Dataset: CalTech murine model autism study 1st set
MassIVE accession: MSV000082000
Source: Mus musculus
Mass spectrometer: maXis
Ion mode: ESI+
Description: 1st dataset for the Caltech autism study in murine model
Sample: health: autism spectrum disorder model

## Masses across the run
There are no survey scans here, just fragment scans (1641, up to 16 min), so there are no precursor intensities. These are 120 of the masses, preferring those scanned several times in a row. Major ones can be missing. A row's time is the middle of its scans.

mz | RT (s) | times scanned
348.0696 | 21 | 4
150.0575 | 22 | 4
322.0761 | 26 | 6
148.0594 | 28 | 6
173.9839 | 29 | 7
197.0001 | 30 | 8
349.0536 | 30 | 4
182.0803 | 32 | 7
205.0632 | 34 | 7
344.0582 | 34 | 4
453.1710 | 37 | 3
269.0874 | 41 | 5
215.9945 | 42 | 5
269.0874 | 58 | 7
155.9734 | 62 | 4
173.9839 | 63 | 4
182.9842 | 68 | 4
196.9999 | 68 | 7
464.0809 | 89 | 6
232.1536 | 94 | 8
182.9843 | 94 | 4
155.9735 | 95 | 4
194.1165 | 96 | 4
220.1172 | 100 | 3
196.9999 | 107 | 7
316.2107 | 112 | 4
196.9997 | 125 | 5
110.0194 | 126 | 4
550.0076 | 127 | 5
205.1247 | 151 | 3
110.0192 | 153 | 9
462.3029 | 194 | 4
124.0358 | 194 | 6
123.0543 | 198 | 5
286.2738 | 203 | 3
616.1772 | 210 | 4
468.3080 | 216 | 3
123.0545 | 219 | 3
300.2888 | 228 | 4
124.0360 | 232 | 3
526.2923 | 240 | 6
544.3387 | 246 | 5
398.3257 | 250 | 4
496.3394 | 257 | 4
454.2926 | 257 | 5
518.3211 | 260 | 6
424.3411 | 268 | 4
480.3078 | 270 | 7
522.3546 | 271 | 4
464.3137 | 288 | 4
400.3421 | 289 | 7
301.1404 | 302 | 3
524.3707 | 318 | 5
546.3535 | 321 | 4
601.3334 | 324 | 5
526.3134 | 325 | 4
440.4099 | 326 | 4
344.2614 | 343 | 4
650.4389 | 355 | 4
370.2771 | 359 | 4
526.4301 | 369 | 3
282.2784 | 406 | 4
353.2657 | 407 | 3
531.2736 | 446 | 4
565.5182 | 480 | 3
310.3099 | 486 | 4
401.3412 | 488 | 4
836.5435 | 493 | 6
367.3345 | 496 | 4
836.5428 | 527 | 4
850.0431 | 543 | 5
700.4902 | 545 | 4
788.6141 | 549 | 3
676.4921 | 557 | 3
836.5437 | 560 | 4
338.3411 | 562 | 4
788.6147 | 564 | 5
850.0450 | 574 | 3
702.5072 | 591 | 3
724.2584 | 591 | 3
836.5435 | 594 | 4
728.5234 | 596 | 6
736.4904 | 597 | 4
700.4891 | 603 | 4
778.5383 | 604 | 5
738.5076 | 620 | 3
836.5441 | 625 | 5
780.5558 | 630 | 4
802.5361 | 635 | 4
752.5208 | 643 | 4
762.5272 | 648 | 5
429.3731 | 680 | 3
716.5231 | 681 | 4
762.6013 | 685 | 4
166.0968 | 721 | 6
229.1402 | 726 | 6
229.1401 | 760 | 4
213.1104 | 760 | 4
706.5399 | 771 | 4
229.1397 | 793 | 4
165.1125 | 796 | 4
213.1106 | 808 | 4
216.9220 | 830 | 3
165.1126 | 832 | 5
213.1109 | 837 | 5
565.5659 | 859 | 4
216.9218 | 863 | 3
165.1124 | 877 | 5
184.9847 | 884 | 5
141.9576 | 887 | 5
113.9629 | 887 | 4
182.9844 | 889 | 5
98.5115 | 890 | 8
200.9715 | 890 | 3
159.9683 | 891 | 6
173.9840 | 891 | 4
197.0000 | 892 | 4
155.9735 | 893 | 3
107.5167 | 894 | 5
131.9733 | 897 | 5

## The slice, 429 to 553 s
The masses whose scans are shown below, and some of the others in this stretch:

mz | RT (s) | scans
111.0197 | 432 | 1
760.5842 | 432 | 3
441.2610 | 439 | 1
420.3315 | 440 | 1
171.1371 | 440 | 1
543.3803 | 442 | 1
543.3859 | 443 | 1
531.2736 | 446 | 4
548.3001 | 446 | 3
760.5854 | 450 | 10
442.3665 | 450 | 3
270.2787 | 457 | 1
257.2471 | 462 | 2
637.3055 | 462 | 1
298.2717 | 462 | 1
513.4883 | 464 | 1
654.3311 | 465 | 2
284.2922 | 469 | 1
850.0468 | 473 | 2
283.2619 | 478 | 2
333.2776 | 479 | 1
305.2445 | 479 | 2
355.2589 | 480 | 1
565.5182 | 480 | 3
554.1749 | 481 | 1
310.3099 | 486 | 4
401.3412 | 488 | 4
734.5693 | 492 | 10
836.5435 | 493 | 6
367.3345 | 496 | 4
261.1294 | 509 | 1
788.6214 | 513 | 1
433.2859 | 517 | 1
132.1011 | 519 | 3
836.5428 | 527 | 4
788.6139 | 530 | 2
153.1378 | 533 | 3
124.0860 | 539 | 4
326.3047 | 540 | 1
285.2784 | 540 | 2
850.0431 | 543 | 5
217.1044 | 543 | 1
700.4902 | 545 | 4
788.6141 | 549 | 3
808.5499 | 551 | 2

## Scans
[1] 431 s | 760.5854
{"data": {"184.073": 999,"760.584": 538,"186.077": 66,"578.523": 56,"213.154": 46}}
Lipid: PC 34:1 (C42H82NO8P, [M+H]+).
Peak assignments:
- 184.073 C5H15NO4P+
- 760.584 C42H83NO8P+ precursor

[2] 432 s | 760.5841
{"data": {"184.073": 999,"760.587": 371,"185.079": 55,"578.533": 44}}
phosphatidylcholine; PC 34:1; C42H82NO8P; [M+H]+. Only the total of carbons and double bonds is known.

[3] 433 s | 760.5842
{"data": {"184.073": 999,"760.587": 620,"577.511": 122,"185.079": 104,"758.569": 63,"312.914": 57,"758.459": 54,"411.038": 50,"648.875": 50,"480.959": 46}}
Lipid: PC 34:1 (C42H82NO8P, [M+H]+).
Peak assignments:
- 184.073 C5H15NO4P+
- 577.511 C37H69O4+
- 760.587 C42H83NO8P+ precursor

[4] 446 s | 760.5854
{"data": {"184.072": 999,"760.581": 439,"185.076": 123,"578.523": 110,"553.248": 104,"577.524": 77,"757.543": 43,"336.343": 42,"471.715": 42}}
PC 34:1, C42H82NO8P, [M+H]+; phosphatidylcholine by its class-specific fragments.
Peak assignments:
- 184.072 C5H15NO4P+
- 577.524 C34H74O4P+
- 760.581 C42H83NO8P+ precursor

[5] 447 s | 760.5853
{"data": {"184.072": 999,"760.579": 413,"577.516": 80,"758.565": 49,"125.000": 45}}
Lipid: PC 34:1 (C42H82NO8P, [M+H]+).
Peak assignments:
- 125.000 C2H6O4P+
- 184.072 C5H15NO4P+
- 577.516 C37H69O4+
- 760.579 C42H83NO8P+ precursor

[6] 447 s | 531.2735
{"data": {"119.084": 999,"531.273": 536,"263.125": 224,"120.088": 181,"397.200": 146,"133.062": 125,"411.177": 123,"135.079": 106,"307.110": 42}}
Tentative composition C34H35N4O2+. This ion alone may not settle the call.
Peak assignments:
- 119.084 C9H11+
- 133.062 C7H7N3+•
- 135.079 C9H11O+
- 307.110 C23H15O+
- 397.200 C25H25N4O+
- 411.177 C25H23N4O2+
- 531.273 C34H35N4O2+ precursor

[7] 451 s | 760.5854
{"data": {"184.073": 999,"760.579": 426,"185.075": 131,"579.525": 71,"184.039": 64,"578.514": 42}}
PC 34:1, C42H82NO8P, [M+H]+; phosphatidylcholine by its class-specific fragments.
Peak assignments:
- 184.039 C11H6NO2+
- 760.579 C42H83NO8P+ precursor

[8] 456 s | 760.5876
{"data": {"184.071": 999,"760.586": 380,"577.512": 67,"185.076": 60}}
phosphatidylcholine; PC 34:1; C42H82NO8P; [M+H]+.
Peak assignments:
- 184.071 C5H15NO4P+
- 577.512 C37H69O4+
- 760.586 C42H83NO8P+ precursor

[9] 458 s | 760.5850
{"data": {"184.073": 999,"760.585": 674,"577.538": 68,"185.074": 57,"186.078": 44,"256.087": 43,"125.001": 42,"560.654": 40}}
phosphatidylcholine; PC 34:1; C42H82NO8P; [M+H]+.

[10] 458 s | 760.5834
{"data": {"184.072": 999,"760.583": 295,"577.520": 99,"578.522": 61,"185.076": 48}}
Fragments are those of a phosphatidylcholine. Mass fits PC 34:1, C42H82NO8P, as [M+H]+. Only the total of carbons and double bonds is known.
Peak assignments:
- 184.072 C5H15NO4P+
- 760.583 C42H83NO8P+ precursor

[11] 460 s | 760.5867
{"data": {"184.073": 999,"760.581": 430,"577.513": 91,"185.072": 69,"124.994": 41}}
Level 3: PC 34:1 | C42H82NO8P | [M+H]+. Sum composition; the individual chains are not resolved.
Peak assignments:
- 577.513 C37H69O4+
- 760.581 C42H83NO8P+ precursor

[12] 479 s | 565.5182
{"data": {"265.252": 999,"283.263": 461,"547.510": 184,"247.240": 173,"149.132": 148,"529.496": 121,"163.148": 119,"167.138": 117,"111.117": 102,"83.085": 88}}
Composition C36H69O4+; not identified further.
Peak assignments:
- 83.085 C6H11+
- 111.117 C8H15+
- 149.132 C11H17+
- 163.148 C12H19+
- 247.240 C18H31+
- 265.252 C18H33O+
- 283.263 C18H35O2+
- 529.496 C36H65O2+ (loss of 2 H2O)

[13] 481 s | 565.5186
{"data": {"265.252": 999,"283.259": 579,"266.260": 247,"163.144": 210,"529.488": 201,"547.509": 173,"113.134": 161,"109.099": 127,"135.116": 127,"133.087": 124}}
Composition C36H69O4+; not identified further. Class: Fatty Acyls.
Peak assignments:
- 109.099 C8H13+
- 135.116 C10H15+
- 265.252 C18H33O+
- 283.259 C18H35O2+

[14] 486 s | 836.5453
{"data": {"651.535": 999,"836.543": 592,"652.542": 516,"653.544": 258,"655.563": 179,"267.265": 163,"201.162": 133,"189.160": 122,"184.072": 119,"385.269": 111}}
Level 3: PS 40:6 | C46H78NO10P | [M+H]+.
Peak assignments:
- 201.162 C15H21+
- 267.265 C18H35O+
- 655.563 C43H75O4+
- 836.543 C46H79NO10P+ precursor

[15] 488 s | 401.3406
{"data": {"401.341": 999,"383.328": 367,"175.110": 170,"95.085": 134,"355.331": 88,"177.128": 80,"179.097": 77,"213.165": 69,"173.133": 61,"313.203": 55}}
Composition C27H45O2+; not identified further.
Peak assignments:
- 95.085 C7H11+
- 175.110 C12H15O+
- 355.331 C26H43+ (loss of CH2O2)
- 383.328 C27H43O+ (loss of H2O)
- 401.341 C27H45O2+ precursor
Chance of each structure for C27H44O2 [M+H]+:
- alfacalcidol, C=C1C(=CC=C2CCCC3(C)C2CCC3C(C)CCCC(C)C)CC(O)CC1O 0.25
- cholesta-5,7-dien-3beta,24S-diol, CC(C)C(O)CCC(C)C1CCC2C3=CC=C4CC(O)CCC4(C)C3CCC21C 0.08
- cholesta-5,7-dien-3beta,25-diol, CC(CCCC(C)(C)O)C1CCC2C3=CC=C4CC(O)CCC4(C)C3CCC21C 0.08
- 7-Oxocholesterol, CC(C)CCCC(C)C1CCC2C3C(=O)C=C4CC(O)CCC4(C)C3CCC12C 0.04
- CC(C)CCCC(C)C1CCC2C3C(O)CC4=CCC(=O)CC4(C)C3CCC12C 0.03
- none of these 0.52

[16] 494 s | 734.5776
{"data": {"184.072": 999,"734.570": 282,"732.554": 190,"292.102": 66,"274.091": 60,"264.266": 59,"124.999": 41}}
Tentative formulas, best first: C39H81N3O7P+, score 0.12. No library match.

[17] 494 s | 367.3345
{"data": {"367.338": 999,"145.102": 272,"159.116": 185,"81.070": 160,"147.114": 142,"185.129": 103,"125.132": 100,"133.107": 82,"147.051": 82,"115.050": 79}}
Fragments with one fitting formula: 159.116 C12H15+, 125.132 C9H17+, 81.070 C6H9+. No confident formula. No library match.

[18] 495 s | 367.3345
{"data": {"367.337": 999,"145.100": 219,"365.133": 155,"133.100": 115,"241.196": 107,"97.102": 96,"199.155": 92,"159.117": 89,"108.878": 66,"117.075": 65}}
Fragments with one fitting formula: 145.100 C11H13+, 133.100 C10H13+. No confident formula. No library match.

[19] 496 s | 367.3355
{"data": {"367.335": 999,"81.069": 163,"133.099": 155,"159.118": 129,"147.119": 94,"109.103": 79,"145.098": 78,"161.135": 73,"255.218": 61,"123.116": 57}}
Tentative composition C27H43+.

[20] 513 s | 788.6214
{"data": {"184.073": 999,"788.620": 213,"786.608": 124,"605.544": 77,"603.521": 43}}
Probably PC 36:1, C44H86NO8P, as [M+H]+.
Peak assignments:
- 605.544 C39H73O4+

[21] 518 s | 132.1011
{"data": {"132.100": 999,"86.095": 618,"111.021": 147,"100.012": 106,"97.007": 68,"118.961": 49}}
Likely formula C6H13NO2 ([M+H]+, ion C6H14NO2+). Class: Carboxylic acids and derivatives.
Peak assignments:
- 86.095 C5H12N+ (loss of CH2O2)
- 132.100 C6H14NO2+ precursor
Chance of each structure for C6H13NO2 [M+H]+:
- Leucine, CC(C)CC(N)C(=O)O 0.36
- Isoleucine, CCC(C)C(N)C(=O)O 0.03
- none of these 0.61

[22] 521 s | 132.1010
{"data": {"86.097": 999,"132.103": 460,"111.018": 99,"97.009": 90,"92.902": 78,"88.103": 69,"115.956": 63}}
Likely formula C6H13NO2 ([M+H]+, ion C6H14NO2+). Class: Carboxylic acids and derivatives. This scan alone may not settle the call.
Peak assignments:
- 86.097 C5H12N+ (loss of CH2O2)
Chance of each structure for C6H13NO2 [M+H]+:
- Leucine, CC(C)CC(N)C(=O)O 0.32
- Isoleucine, CCC(C)C(N)C(=O)O 0.03
- none of these 0.65

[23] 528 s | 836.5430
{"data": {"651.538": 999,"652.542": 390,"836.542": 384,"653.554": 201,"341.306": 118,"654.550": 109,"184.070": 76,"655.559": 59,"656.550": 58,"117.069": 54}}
Likely formula C46H78NO10P ([M+H]+, ion C46H79NO10P+). Class: Glycerophospholipids.
Peak assignments:
- 117.069 C9H9+
- 341.306 C24H39N+•
- 836.542 C46H79NO10P+ precursor

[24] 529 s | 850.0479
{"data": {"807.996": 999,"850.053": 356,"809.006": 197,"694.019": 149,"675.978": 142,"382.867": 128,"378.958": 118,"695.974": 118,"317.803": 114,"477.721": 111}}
Mass differences fit C3H6 to 807.996. No confident formula. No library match.

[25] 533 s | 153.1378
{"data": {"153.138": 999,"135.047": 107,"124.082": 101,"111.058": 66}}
Tentative composition C9H17N2+. This scan alone may not settle the call.

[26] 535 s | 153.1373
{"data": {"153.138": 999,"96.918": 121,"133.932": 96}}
Tentative composition C9H17N2+. This scan alone may not settle the call.

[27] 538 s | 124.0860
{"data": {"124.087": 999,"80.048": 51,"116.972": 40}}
Tentative composition C6H10N3+. This scan alone may not settle the call.

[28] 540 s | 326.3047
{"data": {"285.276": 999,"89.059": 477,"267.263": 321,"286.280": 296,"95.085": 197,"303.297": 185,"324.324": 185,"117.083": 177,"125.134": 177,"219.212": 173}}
Composition C20H40NO2+; not identified further.

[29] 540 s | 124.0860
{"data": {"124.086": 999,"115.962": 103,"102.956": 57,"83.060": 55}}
Composition C6H10N3+; not identified further. This scan alone may not settle the call.

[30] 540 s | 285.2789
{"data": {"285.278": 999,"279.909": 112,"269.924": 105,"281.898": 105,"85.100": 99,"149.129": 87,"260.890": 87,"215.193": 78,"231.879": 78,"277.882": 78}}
Composition C18H37O2+; not identified further. This scan alone may not settle the call.

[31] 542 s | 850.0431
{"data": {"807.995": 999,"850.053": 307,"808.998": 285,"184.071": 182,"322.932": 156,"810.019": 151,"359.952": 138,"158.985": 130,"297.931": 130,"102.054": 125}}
Mass differences fit C3H6 to 807.995. Fragments with one fitting formula: 102.054 C4H8NO2+. No confident formula. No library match.

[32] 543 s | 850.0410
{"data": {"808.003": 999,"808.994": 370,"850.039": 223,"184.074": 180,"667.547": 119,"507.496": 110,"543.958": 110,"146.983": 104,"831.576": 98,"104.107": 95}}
Fragments with one fitting formula: 104.107 C5H14NO+. No confident formula. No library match.

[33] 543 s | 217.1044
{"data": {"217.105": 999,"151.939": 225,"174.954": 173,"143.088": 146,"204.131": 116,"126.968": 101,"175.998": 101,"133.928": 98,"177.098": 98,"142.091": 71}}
Reads as inorganic or metal-containing ion. This scan alone may not settle the call.

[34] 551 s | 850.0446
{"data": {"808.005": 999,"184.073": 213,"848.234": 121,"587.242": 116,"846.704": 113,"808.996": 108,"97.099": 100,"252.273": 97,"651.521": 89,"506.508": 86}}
No confident formula. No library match.

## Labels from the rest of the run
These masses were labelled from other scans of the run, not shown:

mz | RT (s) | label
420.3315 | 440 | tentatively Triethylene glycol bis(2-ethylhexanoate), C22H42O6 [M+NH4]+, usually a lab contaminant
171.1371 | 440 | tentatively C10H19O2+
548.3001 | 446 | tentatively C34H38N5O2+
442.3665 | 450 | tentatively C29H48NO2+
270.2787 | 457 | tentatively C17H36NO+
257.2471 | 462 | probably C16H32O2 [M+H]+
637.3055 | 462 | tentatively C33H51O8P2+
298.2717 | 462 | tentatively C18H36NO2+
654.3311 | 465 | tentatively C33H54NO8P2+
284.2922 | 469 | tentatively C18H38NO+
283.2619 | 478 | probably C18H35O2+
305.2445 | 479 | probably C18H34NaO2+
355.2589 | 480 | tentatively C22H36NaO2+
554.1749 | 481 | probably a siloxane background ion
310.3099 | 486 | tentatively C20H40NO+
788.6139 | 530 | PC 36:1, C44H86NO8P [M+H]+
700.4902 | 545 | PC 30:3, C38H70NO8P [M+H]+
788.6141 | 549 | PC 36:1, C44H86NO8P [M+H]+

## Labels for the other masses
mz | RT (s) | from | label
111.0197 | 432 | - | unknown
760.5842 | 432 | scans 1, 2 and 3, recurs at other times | PC 34:1, C42H82NO8P [M+H]+ (perhaps background, or a peak's tail)
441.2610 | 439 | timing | probably [M+K]+ of the molecule that gives 420.3315 (tentatively Triethylene glycol bis(2-ethylhexanoate)), usually a lab contaminant
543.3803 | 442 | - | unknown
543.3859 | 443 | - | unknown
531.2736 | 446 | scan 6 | tentatively C34H35N4O2+
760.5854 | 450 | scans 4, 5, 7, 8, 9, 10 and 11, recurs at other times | PC 34:1, C42H82NO8P [M+H]+ (perhaps background, or a peak's tail)
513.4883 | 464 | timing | probably [2M+H]+ of the molecule that gives 257.2471 (C16H32O2)
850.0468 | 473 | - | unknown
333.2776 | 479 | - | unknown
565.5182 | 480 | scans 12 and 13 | C36H69O4+
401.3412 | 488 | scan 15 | C27H45O2+
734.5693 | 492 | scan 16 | unknown
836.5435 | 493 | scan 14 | PS 40:6, C46H78NO10P [M+H]+
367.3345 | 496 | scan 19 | tentatively C27H43+
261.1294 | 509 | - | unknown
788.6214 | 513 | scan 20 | likely PC 36:1, C44H86NO8P [M+H]+
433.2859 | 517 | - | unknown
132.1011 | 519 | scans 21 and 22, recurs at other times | probably C6H13NO2 [M+H]+ (perhaps background, or a peak's tail)
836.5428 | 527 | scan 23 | probably C46H78NO10P [M+H]+
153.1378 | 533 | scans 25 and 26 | tentatively C9H17N2+
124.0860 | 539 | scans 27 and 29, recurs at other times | tentatively C6H10N3+ (perhaps background, or a peak's tail)
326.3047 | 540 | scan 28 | probably C20H40NO2+
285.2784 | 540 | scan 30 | probably C18H37O2+
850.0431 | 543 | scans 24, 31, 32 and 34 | unknown
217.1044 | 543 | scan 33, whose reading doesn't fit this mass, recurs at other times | unknown (perhaps background, or a peak's tail)
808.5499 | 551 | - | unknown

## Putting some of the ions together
- At 440 s, 2 masses probably come from one molecule, tentatively Triethylene glycol bis(2-ethylhexanoate) (C22H42O6), usually a lab contaminant: 420.3315 [M+NH4]+ and 441.2610 [M+K]+.
- At 462 s, 2 masses probably come from one molecule, C16H32O2: 257.2471 [M+H]+ and 513.4883 [2M+H]+.